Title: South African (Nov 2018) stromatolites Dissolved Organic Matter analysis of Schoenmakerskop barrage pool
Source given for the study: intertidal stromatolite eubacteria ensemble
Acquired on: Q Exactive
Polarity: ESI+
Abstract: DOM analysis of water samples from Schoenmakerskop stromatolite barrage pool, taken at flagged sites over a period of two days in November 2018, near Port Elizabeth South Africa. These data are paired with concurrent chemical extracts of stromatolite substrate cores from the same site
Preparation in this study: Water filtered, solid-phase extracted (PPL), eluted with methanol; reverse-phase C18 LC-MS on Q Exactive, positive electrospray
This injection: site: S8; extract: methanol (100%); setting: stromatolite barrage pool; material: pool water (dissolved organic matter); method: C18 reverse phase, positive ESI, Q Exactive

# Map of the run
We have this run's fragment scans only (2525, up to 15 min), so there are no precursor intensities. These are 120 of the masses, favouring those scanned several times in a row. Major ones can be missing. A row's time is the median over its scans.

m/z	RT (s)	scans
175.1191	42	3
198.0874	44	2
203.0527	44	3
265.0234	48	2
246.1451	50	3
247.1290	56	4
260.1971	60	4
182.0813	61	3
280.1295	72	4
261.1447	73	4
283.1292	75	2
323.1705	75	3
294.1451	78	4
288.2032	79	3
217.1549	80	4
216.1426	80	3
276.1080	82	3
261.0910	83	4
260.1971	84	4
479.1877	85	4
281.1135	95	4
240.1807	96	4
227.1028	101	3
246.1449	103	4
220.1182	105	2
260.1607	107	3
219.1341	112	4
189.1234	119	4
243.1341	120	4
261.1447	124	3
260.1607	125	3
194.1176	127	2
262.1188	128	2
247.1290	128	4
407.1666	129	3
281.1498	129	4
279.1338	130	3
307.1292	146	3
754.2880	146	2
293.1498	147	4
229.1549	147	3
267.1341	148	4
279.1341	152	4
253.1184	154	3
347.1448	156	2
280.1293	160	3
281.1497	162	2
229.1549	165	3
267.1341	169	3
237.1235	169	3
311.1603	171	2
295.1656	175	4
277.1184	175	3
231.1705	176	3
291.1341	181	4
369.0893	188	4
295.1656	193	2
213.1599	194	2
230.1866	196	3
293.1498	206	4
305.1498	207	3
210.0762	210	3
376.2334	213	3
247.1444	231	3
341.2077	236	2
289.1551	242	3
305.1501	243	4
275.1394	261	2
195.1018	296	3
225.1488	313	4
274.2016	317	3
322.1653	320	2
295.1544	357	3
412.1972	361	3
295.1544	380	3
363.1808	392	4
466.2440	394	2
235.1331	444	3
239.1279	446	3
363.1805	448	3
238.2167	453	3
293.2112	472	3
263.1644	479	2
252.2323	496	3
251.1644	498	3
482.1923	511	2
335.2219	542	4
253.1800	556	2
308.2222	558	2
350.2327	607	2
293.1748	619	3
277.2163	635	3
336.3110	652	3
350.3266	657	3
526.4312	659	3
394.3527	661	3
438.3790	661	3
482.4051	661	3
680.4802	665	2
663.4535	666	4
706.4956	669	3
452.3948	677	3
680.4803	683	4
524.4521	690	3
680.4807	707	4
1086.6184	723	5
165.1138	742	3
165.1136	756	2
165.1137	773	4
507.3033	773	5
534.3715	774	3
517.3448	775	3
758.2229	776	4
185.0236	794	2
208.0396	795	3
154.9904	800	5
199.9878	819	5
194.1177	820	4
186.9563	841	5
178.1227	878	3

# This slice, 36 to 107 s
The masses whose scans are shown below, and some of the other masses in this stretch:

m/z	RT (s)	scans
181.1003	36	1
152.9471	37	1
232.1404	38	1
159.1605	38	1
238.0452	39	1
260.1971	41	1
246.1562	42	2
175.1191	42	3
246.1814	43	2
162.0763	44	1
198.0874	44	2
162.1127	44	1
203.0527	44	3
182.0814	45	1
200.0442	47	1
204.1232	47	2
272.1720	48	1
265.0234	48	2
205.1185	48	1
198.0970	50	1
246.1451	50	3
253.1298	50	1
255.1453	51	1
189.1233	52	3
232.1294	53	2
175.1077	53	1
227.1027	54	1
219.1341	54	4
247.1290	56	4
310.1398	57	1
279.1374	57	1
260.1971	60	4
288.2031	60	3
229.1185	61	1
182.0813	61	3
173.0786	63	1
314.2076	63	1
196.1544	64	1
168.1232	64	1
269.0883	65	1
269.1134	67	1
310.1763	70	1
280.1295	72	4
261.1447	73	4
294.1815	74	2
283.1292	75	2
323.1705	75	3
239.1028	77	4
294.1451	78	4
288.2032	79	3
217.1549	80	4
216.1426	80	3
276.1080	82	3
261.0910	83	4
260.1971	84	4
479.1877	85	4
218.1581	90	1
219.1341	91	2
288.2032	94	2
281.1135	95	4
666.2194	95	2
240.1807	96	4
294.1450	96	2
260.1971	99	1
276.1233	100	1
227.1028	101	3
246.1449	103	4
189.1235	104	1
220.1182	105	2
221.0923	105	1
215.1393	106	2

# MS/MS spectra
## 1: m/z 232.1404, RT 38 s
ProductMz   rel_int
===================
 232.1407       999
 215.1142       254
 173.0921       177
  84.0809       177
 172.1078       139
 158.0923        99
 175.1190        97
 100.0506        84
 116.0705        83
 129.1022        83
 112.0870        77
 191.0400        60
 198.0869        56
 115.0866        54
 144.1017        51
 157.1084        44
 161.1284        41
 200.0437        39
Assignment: C8H18N5O3+; most likely C8H17N5O3 as [M+H]+. No structure assigned. Likely class: Carboxylic acids and derivatives.
Chance of each structure for C8H17N5O3 [M+H]+: Gly-Arg, N=C(N)NCCCC(NC(=O)CN)C(=O)O (0.13) | Arginylglycine, N=C(N)NCCCC(N)C(=O)NCC(=O)O (0.06) | not listed (0.81)
Fragment ions: m/z 232.1407 C8H18N5O3+ precursor | m/z 215.1142 C8H15N4O3+ loss of NH3 | m/z 175.1190 C6H15N4O2+ loss of C2H3NO | m/z 173.0921 C7H13N2O3+ loss of CH5N3 | m/z 172.1078 C7H14N3O2+ loss of CH4N2O | m/z 161.1284 C7H17N2O2+ loss of CHN3O | m/z 158.0923 C6H12N3O2+ loss of C2H6N2O | m/z 157.1084 C6H13N4O+ loss of C2H5NO2 | m/z 129.1022 C6H13N2O+ loss of C2H5N3O2 | m/z 116.0705 C5H10NO2+ loss of C3H8N4O | m/z 115.0866 C5H11N2O+ loss of C3H7N3O2 | m/z 112.0870 C5H10N3+ loss of C3H8N2O3 | m/z 100.0506 C3H6N3O+ loss of C5H12N2O2 | m/z 84.0809 C5H10N+ loss of C3H8N4O3

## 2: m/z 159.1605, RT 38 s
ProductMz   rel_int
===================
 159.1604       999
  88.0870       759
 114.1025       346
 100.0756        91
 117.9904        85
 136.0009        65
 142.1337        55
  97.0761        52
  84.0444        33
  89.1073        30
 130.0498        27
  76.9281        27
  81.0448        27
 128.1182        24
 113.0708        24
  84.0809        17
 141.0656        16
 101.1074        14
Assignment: C7H19N4+; most likely C7H18N4 as [M+H]+. No structure assigned.
Chance of each structure for C7H18N4 [M+H]+: CN(C)C(=N)NCCCCN (in silico) (0.09) | N'-[(E)-4-aminobutylideneamino]propane-1,3-diamine, NCCCC=NNCCCN (0.08) | CN=C(NC)NCCCCN (in silico) (0.06) | not listed (0.77)
Fragment ions: m/z 159.1604 C7H19N4+ precursor | m/z 142.1337 C7H16N3+ loss of NH3 | m/z 114.1025 C5H12N3+ loss of C2H7N | m/z 88.0870 C3H10N3+ loss of C4H9N

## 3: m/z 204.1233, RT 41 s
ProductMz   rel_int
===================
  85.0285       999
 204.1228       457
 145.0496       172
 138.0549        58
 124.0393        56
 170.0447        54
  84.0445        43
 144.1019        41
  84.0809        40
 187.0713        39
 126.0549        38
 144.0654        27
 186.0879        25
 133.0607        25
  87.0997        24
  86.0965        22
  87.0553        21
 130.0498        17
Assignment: Best structure, with high confidence: Acetylcarnitine, CC(=O)OC(CC(=O)O)C[N+](C)(C)C (C9H18NO4, [M]+).
Chance of each structure for C9H18NO4 [M]+: Acetylcarnitine, CC(=O)OC(CC(=O)O)C[N+](C)(C)C (0.95) | not listed (0.05)
Fragment ions: m/z 204.1228 C9H18NO4+ precursor | m/z 145.0496 C6H9O4+ (*CC(CC(=O)O)OC(C)=O) | m/z 144.1019 C7H14NO2+ loss of C2H4O2 | m/z 138.0549 C7H8NO2+ | m/z 124.0393 C6H6NO2+ | m/z 85.0285 C4H5O2+ acylcarnitine marker | m/z 84.0445 C4H6NO+ loss of C5H12O3

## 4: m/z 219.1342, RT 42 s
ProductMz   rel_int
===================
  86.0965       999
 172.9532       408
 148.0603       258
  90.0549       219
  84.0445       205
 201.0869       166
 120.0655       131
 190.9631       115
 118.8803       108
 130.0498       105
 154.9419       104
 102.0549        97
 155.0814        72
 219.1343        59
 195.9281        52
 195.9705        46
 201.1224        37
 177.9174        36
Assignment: C9H19N2O4+; most likely C9H18N2O4 as [M+H]+. No structure assigned. Likely class: Carboxylic acids and derivatives.
Fragment ions: m/z 219.1343 C9H19N2O4+ precursor | m/z 155.0814 C7H11N2O2+ | m/z 148.0603 C5H10NO4+ loss of C4H9N | m/z 130.0498 C5H8NO3+ loss of C4H11NO | m/z 120.0655 C4H10NO3+ loss of C5H9NO | m/z 102.0549 C4H8NO2+ loss of C5H11NO2 | m/z 90.0549 C3H8NO2+ loss of C6H11NO2 | m/z 86.0965 C5H12N+ loss of C4H7NO4 | m/z 84.0445 C4H6NO+ loss of C5H13NO3

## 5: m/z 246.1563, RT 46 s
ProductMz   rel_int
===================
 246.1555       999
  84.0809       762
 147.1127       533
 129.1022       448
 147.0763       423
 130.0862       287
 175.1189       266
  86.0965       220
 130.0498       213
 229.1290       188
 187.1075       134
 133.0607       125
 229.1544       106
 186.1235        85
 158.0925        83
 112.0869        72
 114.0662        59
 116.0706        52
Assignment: C9H20N5O3+; most likely C9H19N5O3 as [M+H]+. No structure assigned. Likely class: Carboxylic acids and derivatives.
Chance of each structure for C9H19N5O3 [M+H]+: alanylarginine, CC(N)C(=O)NC(CCCN=C(N)N)C(=O)O (0.08) | Arginylalanine, CC(NC(=O)C(N)CCCNC(=N)N)C(=O)O (0.08) | not listed (0.84)
Fragment ions: m/z 246.1555 C9H20N5O3+ precursor | m/z 229.1290 C9H17N4O3+ loss of NH3 | m/z 187.1075 C8H15N2O3+ loss of CH5N3 | m/z 186.1235 C8H16N3O2+ loss of CH4N2O | m/z 175.1189 C6H15N4O2+ loss of C3H5NO | m/z 158.0925 C6H12N3O2+ loss of C3H8N2O | m/z 147.1127 C6H15N2O2+ loss of C3H5N3O | m/z 147.0763 C5H11N2O3+ loss of C4H9N3 | m/z 133.0607 C4H9N2O3+ loss of C5H11N3 | m/z 130.0862 C6H12NO2+ loss of C3H8N4O | m/z 130.0498 C5H8NO3+ loss of C4H12N4 | m/z 129.1022 C6H13N2O+ loss of C3H7N3O2 | m/z 116.0706 C5H10NO2+ loss of C4H10N4O | m/z 114.0662 C4H8N3O+ loss of C5H12N2O2 | m/z 112.0869 C5H10N3+ loss of C4H10N2O3 | m/z 86.0965 C5H12N+ loss of C4H8N4O3 | m/z 84.0809 C5H10N+ loss of C4H10N4O3

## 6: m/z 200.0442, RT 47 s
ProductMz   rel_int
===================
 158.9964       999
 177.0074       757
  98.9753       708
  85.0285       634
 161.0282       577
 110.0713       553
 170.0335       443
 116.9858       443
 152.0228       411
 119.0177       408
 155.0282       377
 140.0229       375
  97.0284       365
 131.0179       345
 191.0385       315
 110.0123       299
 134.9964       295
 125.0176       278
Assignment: Reads as calcium adduct ion (CaC4H13N2O3Na+).

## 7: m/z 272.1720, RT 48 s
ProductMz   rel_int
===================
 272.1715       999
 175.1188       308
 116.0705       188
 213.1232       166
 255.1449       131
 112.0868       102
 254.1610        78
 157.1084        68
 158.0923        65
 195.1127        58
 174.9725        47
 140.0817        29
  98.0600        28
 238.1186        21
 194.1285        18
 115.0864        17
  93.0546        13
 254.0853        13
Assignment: C11H22N5O3+; most likely C11H21N5O3 as [M+H]+. No structure assigned. Likely class: Carboxylic acids and derivatives.
Chance of each structure for C11H21N5O3 [M+H]+: NC(N)=NCCCC(N)C(=O)N1CCCC1C(=O)O (0.45) | not listed (0.55)
Fragment ions: m/z 272.1715 C11H22N5O3+ precursor | m/z 255.1449 C11H19N4O3+ loss of NH3 | m/z 254.1610 C11H20N5O2+ loss of H2O | m/z 213.1232 C10H17N2O3+ loss of CH5N3 | m/z 195.1127 C10H15N2O2+ loss of CH7N3O | m/z 194.1285 C10H16N3O+ loss of CH6N2O2 | m/z 175.1188 C6H15N4O2+ loss of C5H7NO | m/z 158.0923 C6H12N3O2+ loss of C5H10N2O | m/z 157.1084 C6H13N4O+ loss of C5H9NO2 | m/z 140.0817 C6H10N3O+ loss of C5H12N2O2 | m/z 116.0705 C5H10NO2+ loss of C6H12N4O | m/z 115.0864 C5H11N2O+ loss of C6H11N3O2 | m/z 112.0868 C5H10N3+ loss of C6H12N2O3 | m/z 98.0600 C5H8NO+ loss of C6H14N4O2 | m/z 93.0546 C3H9O3+ loss of C8H13N5

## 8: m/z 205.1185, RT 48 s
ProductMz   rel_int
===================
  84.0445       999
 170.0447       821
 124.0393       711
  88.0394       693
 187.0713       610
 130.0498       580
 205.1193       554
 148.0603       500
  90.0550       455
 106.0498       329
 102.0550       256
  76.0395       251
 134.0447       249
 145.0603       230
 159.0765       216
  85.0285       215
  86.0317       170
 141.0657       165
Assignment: C8H17N2O4+; most likely C8H16N2O4 as [M+H]+. No structure assigned. Likely class: Carboxylic acids and derivatives.
Fragment ions: m/z 205.1193 C8H17N2O4+ precursor | m/z 159.0765 C6H11N2O3+ loss of C2H6O | m/z 148.0603 C5H10NO4+ loss of C3H7N | m/z 145.0603 C5H9N2O3+ loss of C3H8O | m/z 141.0657 C6H9N2O2+ | m/z 134.0447 C4H8NO4+ loss of C4H9N | m/z 130.0498 C5H8NO3+ loss of C3H9NO | m/z 124.0393 C6H6NO2+ | m/z 106.0498 C3H8NO3+ loss of C5H9NO | m/z 102.0550 C4H8NO2+ loss of C4H9NO2 | m/z 90.0550 C3H8NO2+ loss of C5H9NO2 | m/z 88.0394 C3H6NO2+ loss of C5H11NO2 | m/z 85.0285 C4H5O2+ loss of C4H12N2O2 | m/z 84.0445 C4H6NO+ loss of C4H11NO3 | m/z 76.0395 C2H6NO2+ loss of C6H11NO2

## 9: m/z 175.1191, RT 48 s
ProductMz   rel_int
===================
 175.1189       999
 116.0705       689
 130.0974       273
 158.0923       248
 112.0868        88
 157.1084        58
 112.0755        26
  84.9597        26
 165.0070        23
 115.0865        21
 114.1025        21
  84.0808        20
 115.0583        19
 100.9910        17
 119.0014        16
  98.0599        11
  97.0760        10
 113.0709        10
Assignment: Composition C6H15N4O2+; not identified further. Likely class: Carboxylic acids and derivatives. Possibly formed in the source.
Fragment ions: m/z 175.1189 C6H15N4O2+ precursor | m/z 158.0923 C6H12N3O2+ loss of NH3 | m/z 157.1084 C6H13N4O+ loss of H2O | m/z 130.0974 C5H12N3O+ loss of CH3NO | m/z 116.0705 C5H10NO2+ loss of CH5N3 | m/z 112.0868 C5H10N3+ loss of CH5NO2

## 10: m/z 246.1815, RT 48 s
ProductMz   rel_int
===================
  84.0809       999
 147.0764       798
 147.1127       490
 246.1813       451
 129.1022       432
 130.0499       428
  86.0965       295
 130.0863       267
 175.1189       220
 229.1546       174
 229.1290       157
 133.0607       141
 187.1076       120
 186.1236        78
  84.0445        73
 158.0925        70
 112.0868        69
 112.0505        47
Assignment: C11H24N3O3+; most likely C11H23N3O3 as [M+H]+. No structure assigned. Likely class: Carboxylic acids and derivatives.
Fragment ions: m/z 246.1813 C11H24N3O3+ precursor | m/z 229.1546 C11H21N2O3+ loss of NH3 | m/z 187.1076 C8H15N2O3+ loss of C3H9N | m/z 186.1236 C8H16N3O2+ loss of C3H8O | m/z 158.0925 C6H12N3O2+ loss of C5H12O | m/z 147.1127 C6H15N2O2+ loss of C5H9NO | m/z 147.0764 C5H11N2O3+ loss of C6H13N | m/z 133.0607 C4H9N2O3+ loss of C7H15N | m/z 130.0863 C6H12NO2+ loss of C5H12N2O | m/z 130.0499 C5H8NO3+ loss of C6H16N2 | m/z 129.1022 C6H13N2O+ loss of C5H11NO2 | m/z 112.0868 C5H10N3+ loss of C6H14O3 | m/z 112.0505 C4H6N3O+ | m/z 86.0965 C5H12N+ loss of C6H12N2O3 | m/z 84.0809 C5H10N+ loss of C6H14N2O3 | m/z 84.0445 C4H6NO+ loss of C7H18N2O2

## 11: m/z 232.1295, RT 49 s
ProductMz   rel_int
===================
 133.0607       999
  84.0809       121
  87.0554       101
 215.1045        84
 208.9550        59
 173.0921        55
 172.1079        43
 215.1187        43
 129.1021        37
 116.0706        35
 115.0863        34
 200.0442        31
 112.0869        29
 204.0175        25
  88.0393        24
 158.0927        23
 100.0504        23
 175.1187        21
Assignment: C9H18N3O4+; most likely C9H17N3O4 as [M+H]+. No structure assigned. Likely class: Carboxylic acids and derivatives.
Fragment ions: m/z 173.0921 C7H13N2O3+ loss of C2H5NO | m/z 172.1079 C7H14N3O2+ loss of C2H4O2 | m/z 133.0607 C4H9N2O3+ loss of C5H9NO | m/z 87.0554 C3H7N2O+ loss of C6H11NO3 | m/z 84.0809 C5H10N+ loss of C4H8N2O4

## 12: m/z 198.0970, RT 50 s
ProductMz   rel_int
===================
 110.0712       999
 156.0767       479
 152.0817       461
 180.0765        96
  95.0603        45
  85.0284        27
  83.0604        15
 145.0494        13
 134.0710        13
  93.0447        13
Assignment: Fragments with one fitting formula: 156.0767 C6H10N3O2+, 152.0817 C7H10N3O+, 110.0712 C5H8N3+. Possible markers: 110.0712 (histidine immonium).

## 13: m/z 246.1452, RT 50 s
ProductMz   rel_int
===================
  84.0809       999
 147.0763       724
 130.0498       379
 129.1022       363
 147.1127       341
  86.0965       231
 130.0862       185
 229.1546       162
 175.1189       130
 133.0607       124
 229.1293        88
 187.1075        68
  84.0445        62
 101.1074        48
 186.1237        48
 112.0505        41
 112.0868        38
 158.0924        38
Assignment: C10H20N3O4+; most likely C10H19N3O4 as [M+H]+. No structure assigned. Likely class: Carboxylic acids and derivatives.
Fragment ions: m/z 187.1075 C8H15N2O3+ loss of C2H5NO | m/z 186.1237 C8H16N3O2+ loss of C2H4O2 | m/z 147.1127 C6H15N2O2+ loss of C4H5NO2 | m/z 147.0763 C5H11N2O3+ loss of C5H9NO | m/z 133.0607 C4H9N2O3+ loss of C6H11NO | m/z 130.0862 C6H12NO2+ loss of C4H8N2O2 | m/z 130.0498 C5H8NO3+ loss of C5H12N2O | m/z 129.1022 C6H13N2O+ loss of C4H7NO3 | m/z 112.0505 C4H6N3O+ loss of C6H14O3 | m/z 101.1074 C5H13N2+ loss of C5H7NO4 | m/z 86.0965 C5H12N+ loss of C5H8N2O4 | m/z 84.0809 C5H10N+ loss of C5H10N2O4 | m/z 84.0445 C4H6NO+ loss of C6H14N2O3

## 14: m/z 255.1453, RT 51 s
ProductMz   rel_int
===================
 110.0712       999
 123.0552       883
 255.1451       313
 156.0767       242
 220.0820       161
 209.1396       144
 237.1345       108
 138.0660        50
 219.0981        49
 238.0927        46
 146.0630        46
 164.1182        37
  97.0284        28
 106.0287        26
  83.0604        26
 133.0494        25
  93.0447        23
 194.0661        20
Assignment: Elutes with scan 7, and the two masses fit one molecule, C11H21N5O3, as [M+H]+ there and [M+H-NH3]+ here. So this ion is probably C11H19N4O3+.
Fragment ions: m/z 255.1451 C11H19N4O3+ precursor | m/z 237.1345 C11H17N4O2+ loss of H2O | m/z 209.1396 C10H17N4O+ loss of CH2O2 | m/z 156.0767 C6H10N3O2+ loss of C5H9NO | m/z 138.0660 C6H8N3O+ loss of C5H11NO2 | m/z 123.0552 C6H7N2O+ loss of C5H12N2O2 | m/z 110.0712 C5H8N3+ loss of C6H11NO3

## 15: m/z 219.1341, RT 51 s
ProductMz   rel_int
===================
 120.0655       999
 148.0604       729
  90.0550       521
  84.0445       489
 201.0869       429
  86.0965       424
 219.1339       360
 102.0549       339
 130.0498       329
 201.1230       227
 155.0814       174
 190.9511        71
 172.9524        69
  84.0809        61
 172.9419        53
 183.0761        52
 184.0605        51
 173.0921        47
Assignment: C9H19N2O4+; most likely C9H18N2O4 as [M+H]+. No structure assigned. Likely class: Carboxylic acids and derivatives.
Chance of each structure for C9H18N2O4 [M+H]+: valylthreonine, CC(C)C(N)C(=O)NC(C(=O)O)C(C)O (0.19) | not listed (0.81)
Fragment ions: m/z 219.1339 C9H19N2O4+ precursor | m/z 201.1230 C9H17N2O3+ loss of H2O | m/z 173.0921 C7H13N2O3+ loss of C2H6O | m/z 155.0814 C7H11N2O2+ | m/z 148.0604 C5H10NO4+ loss of C4H9N | m/z 130.0498 C5H8NO3+ loss of C4H11NO | m/z 120.0655 C4H10NO3+ loss of C5H9NO | m/z 102.0549 C4H8NO2+ loss of C5H11NO2 | m/z 90.0550 C3H8NO2+ loss of C6H11NO2 | m/z 86.0965 C5H12N+ loss of C4H7NO4 | m/z 84.0809 C5H10N+ loss of C4H9NO4 | m/z 84.0445 C4H6NO+ loss of C5H13NO3

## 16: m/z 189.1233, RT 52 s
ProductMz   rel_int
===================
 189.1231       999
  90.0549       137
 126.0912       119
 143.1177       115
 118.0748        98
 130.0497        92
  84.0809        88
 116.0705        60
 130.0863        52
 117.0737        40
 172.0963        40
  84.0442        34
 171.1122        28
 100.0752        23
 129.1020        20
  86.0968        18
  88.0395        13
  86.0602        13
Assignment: C8H17N2O3+; most likely C8H16N2O3 as [M+H]+. No structure assigned.
Fragment ions: m/z 189.1231 C8H17N2O3+ precursor | m/z 172.0963 C8H14NO3+ loss of NH3 | m/z 171.1122 C8H15N2O2+ loss of H2O | m/z 143.1177 C7H15N2O+ loss of CH2O2 | m/z 130.0863 C6H12NO2+ loss of C2H5NO | m/z 130.0497 C5H8NO3+ loss of C3H9N | m/z 129.1020 C6H13N2O+ loss of C2H4O2 | m/z 126.0912 C7H12NO+ loss of CH5NO2 | m/z 116.0705 C5H10NO2+ loss of C3H7NO | m/z 100.0752 C5H10NO+ loss of C3H7NO2 | m/z 90.0549 C3H8NO2+ loss of C5H9NO | m/z 88.0395 C3H6NO2+ loss of C5H11NO | m/z 86.0968 C5H12N+ loss of C3H5NO3 | m/z 86.0602 C4H8NO+ loss of C4H9NO2 | m/z 84.0809 C5H10N+ loss of C3H7NO3 | m/z 84.0442 C4H6NO+ loss of C4H11NO2

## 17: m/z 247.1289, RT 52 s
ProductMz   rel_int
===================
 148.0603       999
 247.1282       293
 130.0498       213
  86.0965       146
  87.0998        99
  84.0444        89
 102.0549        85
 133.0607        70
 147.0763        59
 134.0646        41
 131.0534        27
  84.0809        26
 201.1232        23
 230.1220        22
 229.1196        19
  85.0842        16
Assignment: C10H19N2O5+; most likely C10H18N2O5 as [M+H]+. No structure assigned. Likely class: Carboxylic acids and derivatives.
Fragment ions: m/z 247.1282 C10H19N2O5+ precursor | m/z 148.0603 C5H10NO4+ loss of C5H9NO | m/z 147.0763 C5H11N2O3+ loss of C5H8O2 | m/z 133.0607 C4H9N2O3+ loss of C6H10O2 | m/z 130.0498 C5H8NO3+ loss of C5H11NO2 | m/z 102.0549 C4H8NO2+ loss of C6H11NO3 | m/z 86.0965 C5H12N+ loss of C5H7NO5 | m/z 84.0444 C4H6NO+ loss of C6H13NO4

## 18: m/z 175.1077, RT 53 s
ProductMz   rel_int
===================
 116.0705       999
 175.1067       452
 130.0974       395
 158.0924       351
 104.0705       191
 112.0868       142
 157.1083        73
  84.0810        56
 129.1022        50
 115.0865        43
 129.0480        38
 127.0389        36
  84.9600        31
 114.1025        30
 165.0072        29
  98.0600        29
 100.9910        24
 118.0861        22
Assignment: C7H15N2O3+; most likely C7H14N2O3 as [M+H]+. No structure assigned. Likely class: Carboxylic acids and derivatives.
Fragment ions: m/z 175.1067 C7H15N2O3+ precursor | m/z 129.1022 C6H13N2O+ loss of CH2O2 | m/z 116.0705 C5H10NO2+ loss of C2H5NO | m/z 115.0865 C5H11N2O+ loss of C2H4O2 | m/z 104.0705 C4H10NO2+ loss of C3H5NO | m/z 84.0810 C5H10N+ loss of C2H5NO3

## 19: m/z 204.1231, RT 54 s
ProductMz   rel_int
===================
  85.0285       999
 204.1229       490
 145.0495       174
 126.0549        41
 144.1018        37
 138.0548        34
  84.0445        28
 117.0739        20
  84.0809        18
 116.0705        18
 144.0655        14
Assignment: Composition C9H18NO4+; not identified further.
Fragment ions: m/z 204.1229 C9H18NO4+ precursor | m/z 145.0495 C6H9O4+ loss of C3H9N | m/z 126.0549 C6H8NO2+ | m/z 85.0285 C4H5O2+ loss of C5H13NO2

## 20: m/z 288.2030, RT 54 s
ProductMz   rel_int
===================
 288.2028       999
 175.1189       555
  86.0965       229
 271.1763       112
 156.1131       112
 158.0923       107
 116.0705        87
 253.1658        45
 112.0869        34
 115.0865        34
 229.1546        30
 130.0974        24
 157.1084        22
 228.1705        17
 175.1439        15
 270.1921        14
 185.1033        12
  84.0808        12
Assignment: Formula C12H25N5O3, ion [M+H]+. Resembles isoleucylarginine (CCC(C)C(N)C(=O)NC(CCCN=C(N)N)C(=O)O) but not peak for peak; possibly an isomer. Compound class: Organic acids and derivatives > Carboxylic acids and derivatives.
Fragment ions: m/z 288.2028 C12H26N5O3+ precursor | m/z 270.1921 C12H24N5O2+ loss of H2O | m/z 253.1658 C12H21N4O2+ loss of H2O + NH3 | m/z 229.1546 C11H21N2O3+ loss of CH5N3 | m/z 228.1705 C11H22N3O2+ loss of CH4N2O | m/z 185.1033 C7H13N4O2+ loss of C5H13NO | m/z 175.1189 C6H15N4O2+ loss of C6H11NO | m/z 158.0923 C6H12N3O2+ loss of C6H14N2O | m/z 157.1084 C6H13N4O+ loss of C6H13NO2 | m/z 156.1131 C7H14N3O+ loss of C5H12N2O2 | m/z 130.0974 C5H12N3O+ loss of C7H14N2O2 | m/z 116.0705 C5H10NO2+ loss of C7H16N4O | m/z 115.0865 C5H11N2O+ loss of C7H15N3O2 | m/z 112.0869 C5H10N3+ loss of C7H16N2O3 | m/z 86.0965 C5H12N+ | m/z 84.0808 C5H10N+

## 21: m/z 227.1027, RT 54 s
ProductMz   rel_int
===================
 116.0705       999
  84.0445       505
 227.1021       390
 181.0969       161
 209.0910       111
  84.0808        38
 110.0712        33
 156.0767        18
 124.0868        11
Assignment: C10H15N2O4+; most likely C10H14N2O4 as [M+H]+. No structure assigned. Likely class: Carboxylic acids and derivatives.
Chance of each structure for C10H14N2O4 [M+H]+: PyroGlu-Pro, O=C1CCC(C(=O)N2CCCC2C(=O)O)N1 (0.32) | CC1=NC(C(=O)N2CCCC2C(=O)O)CO1 (0.05) | Cyclo(Pro-Glu), O=C(O)CCC1NC(=O)C2CCCN2C1=O (0.03) | not listed (0.60)
Fragment ions: m/z 227.1021 C10H15N2O4+ precursor | m/z 181.0969 C9H13N2O2+ loss of CH2O2 | m/z 116.0705 C5H10NO2+ loss of C5H5NO2 | m/z 84.0445 C4H6NO+ loss of C6H9NO3

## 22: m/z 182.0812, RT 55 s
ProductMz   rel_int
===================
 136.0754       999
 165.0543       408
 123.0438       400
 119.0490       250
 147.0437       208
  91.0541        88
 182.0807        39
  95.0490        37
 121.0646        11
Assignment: Putatively Tyrosine (C9H11NO3, [M+H]+): OC(=O)C(N)Cc1ccc(O)cc1. Belongs to Organic acids and derivatives / Carboxylic acids and derivatives.
Fragment ions: m/z 182.0807 C9H12NO3+ precursor | m/z 165.0543 C9H9O3+ loss of NH3 | m/z 147.0437 C9H7O2+ loss of H2O + NH3 | m/z 136.0754 C8H10NO+ loss of CH2O2 | m/z 123.0438 C7H7O2+ loss of C2H5NO | m/z 121.0646 C8H9O+ loss of CH3NO2 | m/z 119.0490 C8H7O+ loss of CH5NO2 | m/z 95.0490 C6H7O+ loss of C3H5NO2 | m/z 91.0541 C7H7+ loss of C2H5NO3

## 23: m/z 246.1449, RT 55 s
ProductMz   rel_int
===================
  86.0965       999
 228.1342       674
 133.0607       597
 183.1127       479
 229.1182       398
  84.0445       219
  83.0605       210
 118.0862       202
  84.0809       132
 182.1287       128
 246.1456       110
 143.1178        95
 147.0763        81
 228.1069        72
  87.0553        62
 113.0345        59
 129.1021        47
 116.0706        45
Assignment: C10H20N3O4+; most likely C10H19N3O4 as [M+H]+. No structure assigned. Likely class: Carboxylic acids and derivatives.
Fragment ions: m/z 246.1456 C10H20N3O4+ precursor | m/z 229.1182 C10H17N2O4+ loss of NH3 | m/z 228.1342 C10H18N3O3+ loss of H2O | m/z 183.1127 C9H15N2O2+ loss of CH5NO2 | m/z 182.1287 C9H16N3O+ loss of CH2O2 + H2O | m/z 147.0763 C5H11N2O3+ loss of C5H9NO | m/z 143.1178 C7H15N2O+ loss of C3H5NO3 | m/z 133.0607 C4H9N2O3+ loss of C6H11NO | m/z 129.1021 C6H13N2O+ loss of C4H7NO3 | m/z 118.0862 C5H12NO2+ loss of C5H8N2O2 | m/z 116.0706 C5H10NO2+ loss of C5H10N2O2 | m/z 113.0345 C4H5N2O2+ loss of C6H15NO2 | m/z 87.0553 C3H7N2O+ loss of C7H13NO3 | m/z 86.0965 C5H12N+ loss of C5H8N2O4 | m/z 84.0809 C5H10N+ loss of C5H10N2O4 | m/z 84.0445 C4H6NO+ loss of C6H14N2O3 | m/z 83.0605 C4H7N2+ loss of C6H13NO4

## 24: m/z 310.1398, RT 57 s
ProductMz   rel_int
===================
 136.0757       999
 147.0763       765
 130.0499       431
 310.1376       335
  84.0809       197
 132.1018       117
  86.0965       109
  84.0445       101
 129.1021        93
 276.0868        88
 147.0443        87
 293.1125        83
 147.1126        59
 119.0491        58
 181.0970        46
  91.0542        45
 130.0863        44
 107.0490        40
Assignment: [M+H]+ of C14H19N3O5; probably tyrosylglutamine, NC(=O)CCC(NC(=O)C(N)Cc1ccc(O)cc1)C(=O)O or a near isomer. Likely class: Carboxylic acids and derivatives.
Fragment ions: m/z 310.1376 C14H20N3O5+ precursor | m/z 293.1125 C14H17N2O5+ loss of NH3 | m/z 181.0970 C9H13N2O2+ loss of C5H7NO3 | m/z 147.1126 C6H15N2O2+ loss of C8H5NO3 | m/z 147.0763 C5H11N2O3+ loss of C9H9NO2 | m/z 147.0443 C9H7O2+ loss of C5H13N3O3 | m/z 136.0757 C8H10NO+ loss of C6H10N2O4 | m/z 132.1018 C6H14NO2+ loss of C8H6N2O3 | m/z 130.0863 C6H12NO2+ loss of C8H8N2O3 | m/z 130.0499 C5H8NO3+ loss of C9H12N2O2 | m/z 129.1021 C6H13N2O+ loss of C8H7NO4 | m/z 119.0491 C8H7O+ loss of C6H13N3O4 | m/z 91.0542 C7H7+ | m/z 86.0965 C5H12N+ | m/z 84.0809 C5H10N+ | m/z 84.0445 C4H6NO+

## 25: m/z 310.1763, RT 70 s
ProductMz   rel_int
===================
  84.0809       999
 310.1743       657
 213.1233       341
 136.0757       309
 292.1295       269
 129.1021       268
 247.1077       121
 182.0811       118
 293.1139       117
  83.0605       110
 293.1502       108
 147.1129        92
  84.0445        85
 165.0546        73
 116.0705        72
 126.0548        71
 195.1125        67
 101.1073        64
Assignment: C15H24N3O4+; most likely C15H23N3O4 as [M+H]+. No structure assigned.
Chance of each structure for C15H23N3O4 [M+H]+: Pro-Pro-Pro, O=C(O)C1CCCN1C(=O)C1CCCN1C(=O)C1CCCN1 (0.48) | H-Lys-Tyr-OH, NCCCCC(N)C(=O)NC(Cc1ccc(O)cc1)C(=O)O (0.03) | not listed (0.49)
Fragment ions: m/z 310.1743 C15H24N3O4+ precursor | m/z 293.1502 C15H21N2O4+ loss of NH3 | m/z 247.1077 C13H15N2O3+ | m/z 213.1233 C10H17N2O3+ loss of C5H7NO | m/z 195.1125 C10H15N2O2+ loss of C5H9NO2 | m/z 182.0811 C9H12NO3+ loss of C6H12N2O | m/z 165.0546 C9H9O3+ loss of C6H15N3O | m/z 147.1129 C6H15N2O2+ loss of C9H9NO2 | m/z 136.0757 C8H10NO+ loss of C7H14N2O3 | m/z 129.1021 C6H13N2O+ loss of C9H11NO3 | m/z 126.0548 C6H8NO2+ loss of C9H16N2O2 | m/z 116.0705 C5H10NO2+ loss of C10H14N2O2 | m/z 101.1073 C5H13N2+ | m/z 84.0809 C5H10N+ | m/z 84.0445 C4H6NO+ | m/z 83.0605 C4H7N2+

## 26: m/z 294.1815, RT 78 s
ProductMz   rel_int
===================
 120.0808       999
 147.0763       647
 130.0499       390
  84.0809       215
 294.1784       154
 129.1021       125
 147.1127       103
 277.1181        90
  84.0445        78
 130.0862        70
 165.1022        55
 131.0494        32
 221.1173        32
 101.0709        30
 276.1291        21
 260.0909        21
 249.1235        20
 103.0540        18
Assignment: Composition C15H24N3O3+; not identified further. Likely class: Carboxylic acids and derivatives.
Fragment ions: m/z 294.1784 C15H24N3O3+ precursor | m/z 165.1022 C9H13N2O+ loss of C6H11NO2 | m/z 147.1127 C6H15N2O2+ loss of C9H9NO | m/z 147.0763 C5H11N2O3+ loss of C10H13N | m/z 130.0862 C6H12NO2+ loss of C9H12N2O | m/z 130.0499 C5H8NO3+ loss of C10H16N2 | m/z 129.1021 C6H13N2O+ loss of C9H11NO2 | m/z 120.0808 C8H10N+ loss of C7H14N2O3 | m/z 84.0809 C5H10N+ | m/z 84.0445 C4H6NO+

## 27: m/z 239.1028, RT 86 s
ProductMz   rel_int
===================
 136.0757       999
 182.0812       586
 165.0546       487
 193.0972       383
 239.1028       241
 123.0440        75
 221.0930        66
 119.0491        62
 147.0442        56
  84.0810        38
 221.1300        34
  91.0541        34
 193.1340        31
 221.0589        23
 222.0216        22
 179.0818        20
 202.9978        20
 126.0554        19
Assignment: Level 2: Gly-Tyr | C11H14N2O4 | [M+H]+ | NCC(=O)NC(Cc1ccc(O)cc1)C(=O)O. Compound class: Organic acids and derivatives > Carboxylic acids and derivatives.
Fragment ions: m/z 239.1028 C11H15N2O4+ precursor | m/z 193.0972 C10H13N2O2+ loss of CH2O2 | m/z 182.0812 C9H12NO3+ (*NC(Cc1ccc(O)cc1)C(=O)O) | m/z 165.0546 C9H9O3+ (*C(Cc1ccc(O)cc1)C(=O)O) | m/z 147.0442 C9H7O2+ loss of C2H8N2O2 | m/z 136.0757 C8H10NO+ tyrosine immonium | m/z 123.0440 C7H7O2+ loss of C4H8N2O2 | m/z 119.0491 C8H7O+ loss of C3H8N2O3 | m/z 91.0541 C7H7+ benzyl/tropylium

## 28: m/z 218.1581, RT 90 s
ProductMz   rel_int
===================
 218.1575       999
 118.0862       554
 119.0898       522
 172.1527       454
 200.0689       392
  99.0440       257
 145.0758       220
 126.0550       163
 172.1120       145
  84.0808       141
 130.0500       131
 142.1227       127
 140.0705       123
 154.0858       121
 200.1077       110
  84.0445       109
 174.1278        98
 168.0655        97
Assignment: Composition C10H21N2O3+; not identified further. What was isolated is the M+1 isotope of that ion.

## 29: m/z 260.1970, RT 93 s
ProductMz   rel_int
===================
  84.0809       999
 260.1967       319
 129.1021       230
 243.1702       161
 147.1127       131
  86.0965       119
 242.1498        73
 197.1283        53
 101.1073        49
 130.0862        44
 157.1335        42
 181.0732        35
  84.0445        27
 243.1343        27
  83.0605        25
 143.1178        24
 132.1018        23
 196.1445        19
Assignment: Neutral formula C12H25N3O3 ([M+H]+); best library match H-Lys-Leu-OH, SMILES CC(C)CC(NC(=O)C(N)CCCCN)C(=O)O. The isomer Lysyl-Isoleucine (CCC(C)C(NC(=O)C(N)CCCCN)C(=O)O) fits about as well. Class: Organic acids and derivatives / Carboxylic acids and derivatives.
Fragment ions: m/z 260.1967 C12H26N3O3+ precursor | m/z 243.1702 C12H23N2O3+ loss of NH3 | m/z 147.1127 C6H15N2O2+ loss of C6H11NO | m/z 143.1178 C7H15N2O+ loss of C5H11NO2 | m/z 132.1018 C6H14NO2+ loss of C6H12N2O | m/z 130.0862 C6H12NO2+ loss of C6H14N2O | m/z 129.1021 C6H13N2O+ loss of C6H13NO2 | m/z 101.1073 C5H13N2+ loss of C7H13NO3 | m/z 86.0965 C5H12N+ loss of C7H14N2O3 | m/z 84.0809 C5H10N+ loss of C7H16N2O3 | m/z 84.0445 C4H6NO+ loss of C8H20N2O2

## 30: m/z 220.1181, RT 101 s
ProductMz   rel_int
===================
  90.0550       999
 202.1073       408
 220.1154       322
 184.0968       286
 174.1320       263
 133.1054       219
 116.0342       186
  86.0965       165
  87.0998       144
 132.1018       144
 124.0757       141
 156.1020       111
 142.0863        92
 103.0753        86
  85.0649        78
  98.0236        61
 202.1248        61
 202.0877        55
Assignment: C9H17NO5, [M+H]+: pantothenic acid or an isomer (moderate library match). CC(C)(CO)C(O)C(=O)NCCC(=O)O. (Organic oxygen compounds > Organooxygen compounds).
Fragment ions: m/z 220.1154 C9H18NO5+ precursor | m/z 202.1073 C9H16NO4+ loss of H2O | m/z 184.0968 C9H14NO3+ loss of 2 H2O | m/z 156.1020 C8H14NO2+ loss of CH2O2 + H2O | m/z 142.0863 C7H12NO2+ loss of C2H6O3 | m/z 124.0757 C7H10NO+ | m/z 116.0342 C4H6NO3+ loss of C5H12O2 | m/z 103.0753 C5H11O2+ loss of C4H7NO3 | m/z 98.0236 C4H4NO2+ | m/z 90.0550 C3H8NO2+ loss of C6H10O3 | m/z 86.0965 C5H12N+ loss of C4H6O5 | m/z 85.0649 C5H9O+ loss of C4H9NO4

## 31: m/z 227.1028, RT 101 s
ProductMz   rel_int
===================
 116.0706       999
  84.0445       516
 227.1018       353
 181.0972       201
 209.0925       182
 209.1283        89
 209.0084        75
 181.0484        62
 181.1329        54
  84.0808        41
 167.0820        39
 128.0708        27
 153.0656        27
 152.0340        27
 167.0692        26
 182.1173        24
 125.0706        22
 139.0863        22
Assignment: C10H15N2O4+; most likely C10H14N2O4 as [M+H]+. No structure assigned. Likely class: Carboxylic acids and derivatives.
Chance of each structure for C10H14N2O4 [M+H]+: PyroGlu-Pro, O=C1CCC(C(=O)N2CCCC2C(=O)O)N1 (0.26) | CC1=NC(C(=O)N2CCCC2C(=O)O)CO1 (0.05) | Cyclo(Pro-Glu), O=C(O)CCC1NC(=O)C2CCCN2C1=O (0.03) | not listed (0.66)
Fragment ions: m/z 227.1018 C10H15N2O4+ precursor | m/z 209.0925 C10H13N2O3+ loss of H2O | m/z 181.0972 C9H13N2O2+ loss of CH2O2 | m/z 116.0706 C5H10NO2+ loss of C5H5NO2 | m/z 84.0808 C5H10N+ loss of C5H5NO4 | m/z 84.0445 C4H6NO+ loss of C6H9NO3

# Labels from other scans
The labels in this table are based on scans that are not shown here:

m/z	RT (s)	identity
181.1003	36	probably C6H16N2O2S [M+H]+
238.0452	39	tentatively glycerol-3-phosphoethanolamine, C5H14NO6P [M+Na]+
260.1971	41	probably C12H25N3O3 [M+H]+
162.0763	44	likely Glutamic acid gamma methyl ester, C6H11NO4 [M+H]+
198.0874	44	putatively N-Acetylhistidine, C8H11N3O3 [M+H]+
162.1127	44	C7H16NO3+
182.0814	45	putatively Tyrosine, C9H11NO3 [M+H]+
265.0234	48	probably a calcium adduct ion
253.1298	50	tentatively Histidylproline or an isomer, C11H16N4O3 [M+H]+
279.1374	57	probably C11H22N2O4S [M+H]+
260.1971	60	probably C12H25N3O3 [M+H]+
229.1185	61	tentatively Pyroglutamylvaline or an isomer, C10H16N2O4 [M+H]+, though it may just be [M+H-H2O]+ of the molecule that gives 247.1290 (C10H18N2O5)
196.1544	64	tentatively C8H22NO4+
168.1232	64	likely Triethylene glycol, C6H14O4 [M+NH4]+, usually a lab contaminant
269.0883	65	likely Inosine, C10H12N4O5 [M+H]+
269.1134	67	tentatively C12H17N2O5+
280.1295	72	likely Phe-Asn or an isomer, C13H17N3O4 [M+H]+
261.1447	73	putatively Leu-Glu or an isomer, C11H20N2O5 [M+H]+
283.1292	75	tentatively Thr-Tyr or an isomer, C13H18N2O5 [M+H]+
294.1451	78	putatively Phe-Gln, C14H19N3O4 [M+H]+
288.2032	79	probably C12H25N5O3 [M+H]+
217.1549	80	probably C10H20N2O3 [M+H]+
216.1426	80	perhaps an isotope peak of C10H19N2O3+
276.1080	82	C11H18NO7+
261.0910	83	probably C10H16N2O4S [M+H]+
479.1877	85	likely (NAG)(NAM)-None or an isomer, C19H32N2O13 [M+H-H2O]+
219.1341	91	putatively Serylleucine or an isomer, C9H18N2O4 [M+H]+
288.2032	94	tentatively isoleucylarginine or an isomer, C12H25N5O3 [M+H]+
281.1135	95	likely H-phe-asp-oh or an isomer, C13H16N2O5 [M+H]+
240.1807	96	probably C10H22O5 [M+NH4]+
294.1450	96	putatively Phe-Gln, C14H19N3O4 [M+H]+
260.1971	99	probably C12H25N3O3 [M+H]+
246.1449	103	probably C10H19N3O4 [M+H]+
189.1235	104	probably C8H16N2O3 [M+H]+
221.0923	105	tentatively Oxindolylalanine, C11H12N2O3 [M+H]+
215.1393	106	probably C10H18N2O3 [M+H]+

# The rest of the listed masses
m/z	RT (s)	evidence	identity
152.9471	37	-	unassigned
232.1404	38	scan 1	probably C8H17N5O3 [M+H]+
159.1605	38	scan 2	probably C7H18N4 [M+H]+
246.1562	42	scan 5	probably C9H19N5O3 [M+H]+
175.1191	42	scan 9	C6H15N4O2+
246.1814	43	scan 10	probably C11H23N3O3 [M+H]+
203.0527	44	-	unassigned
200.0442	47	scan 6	probably a calcium adduct ion
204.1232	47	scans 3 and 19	Acetylcarnitine, C9H18NO4 [M]+
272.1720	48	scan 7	probably C11H21N5O3 [M+H]+
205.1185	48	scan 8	probably C8H16N2O4 [M+H]+
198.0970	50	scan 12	unassigned
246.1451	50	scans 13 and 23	probably C10H19N3O4 [M+H]+
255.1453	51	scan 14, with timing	probably [M+H-NH3]+ of the molecule that gives 272.1720 (C11H21N5O3)
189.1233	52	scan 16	probably C8H16N2O3 [M+H]+
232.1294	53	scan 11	probably C9H17N3O4 [M+H]+
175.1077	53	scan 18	probably C7H14N2O3 [M+H]+
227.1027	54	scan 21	probably C10H14N2O4 [M+H]+
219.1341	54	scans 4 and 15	probably C9H18N2O4 [M+H]+
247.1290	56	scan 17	probably C10H18N2O5 [M+H]+
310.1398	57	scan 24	likely tyrosylglutamine or an isomer, C14H19N3O5 [M+H]+
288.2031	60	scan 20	tentatively isoleucylarginine or an isomer, C12H25N5O3 [M+H]+
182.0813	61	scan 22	putatively Tyrosine, C9H11NO3 [M+H]+
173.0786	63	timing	probably [M+Na]+ of the molecule that gives 168.1232 (likely Triethylene glycol), usually a lab contaminant
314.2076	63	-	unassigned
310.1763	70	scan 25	probably C15H23N3O4 [M+H]+
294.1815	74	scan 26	C15H24N3O3+
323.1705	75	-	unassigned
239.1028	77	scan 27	putatively Gly-Tyr, C11H14N2O4 [M+H]+
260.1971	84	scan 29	putatively H-Lys-Leu-OH or an isomer, C12H25N3O3 [M+H]+
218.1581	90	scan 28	perhaps an isotope peak of C10H21N2O3+
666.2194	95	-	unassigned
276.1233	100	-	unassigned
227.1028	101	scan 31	probably C10H14N2O4 [M+H]+
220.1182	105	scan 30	tentatively pantothenic acid or an isomer, C9H17NO5 [M+H]+

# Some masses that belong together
- At 48 s, 2 masses probably come from one molecule, C11H21N5O3: 272.1720 [M+H]+ and 255.1453 [M+H-NH3]+.
- At 64 s, 2 masses probably come from one molecule, likely Triethylene glycol (C6H14O4), usually a lab contaminant: 168.1232 [M+NH4]+ and 173.0786 [M+Na]+.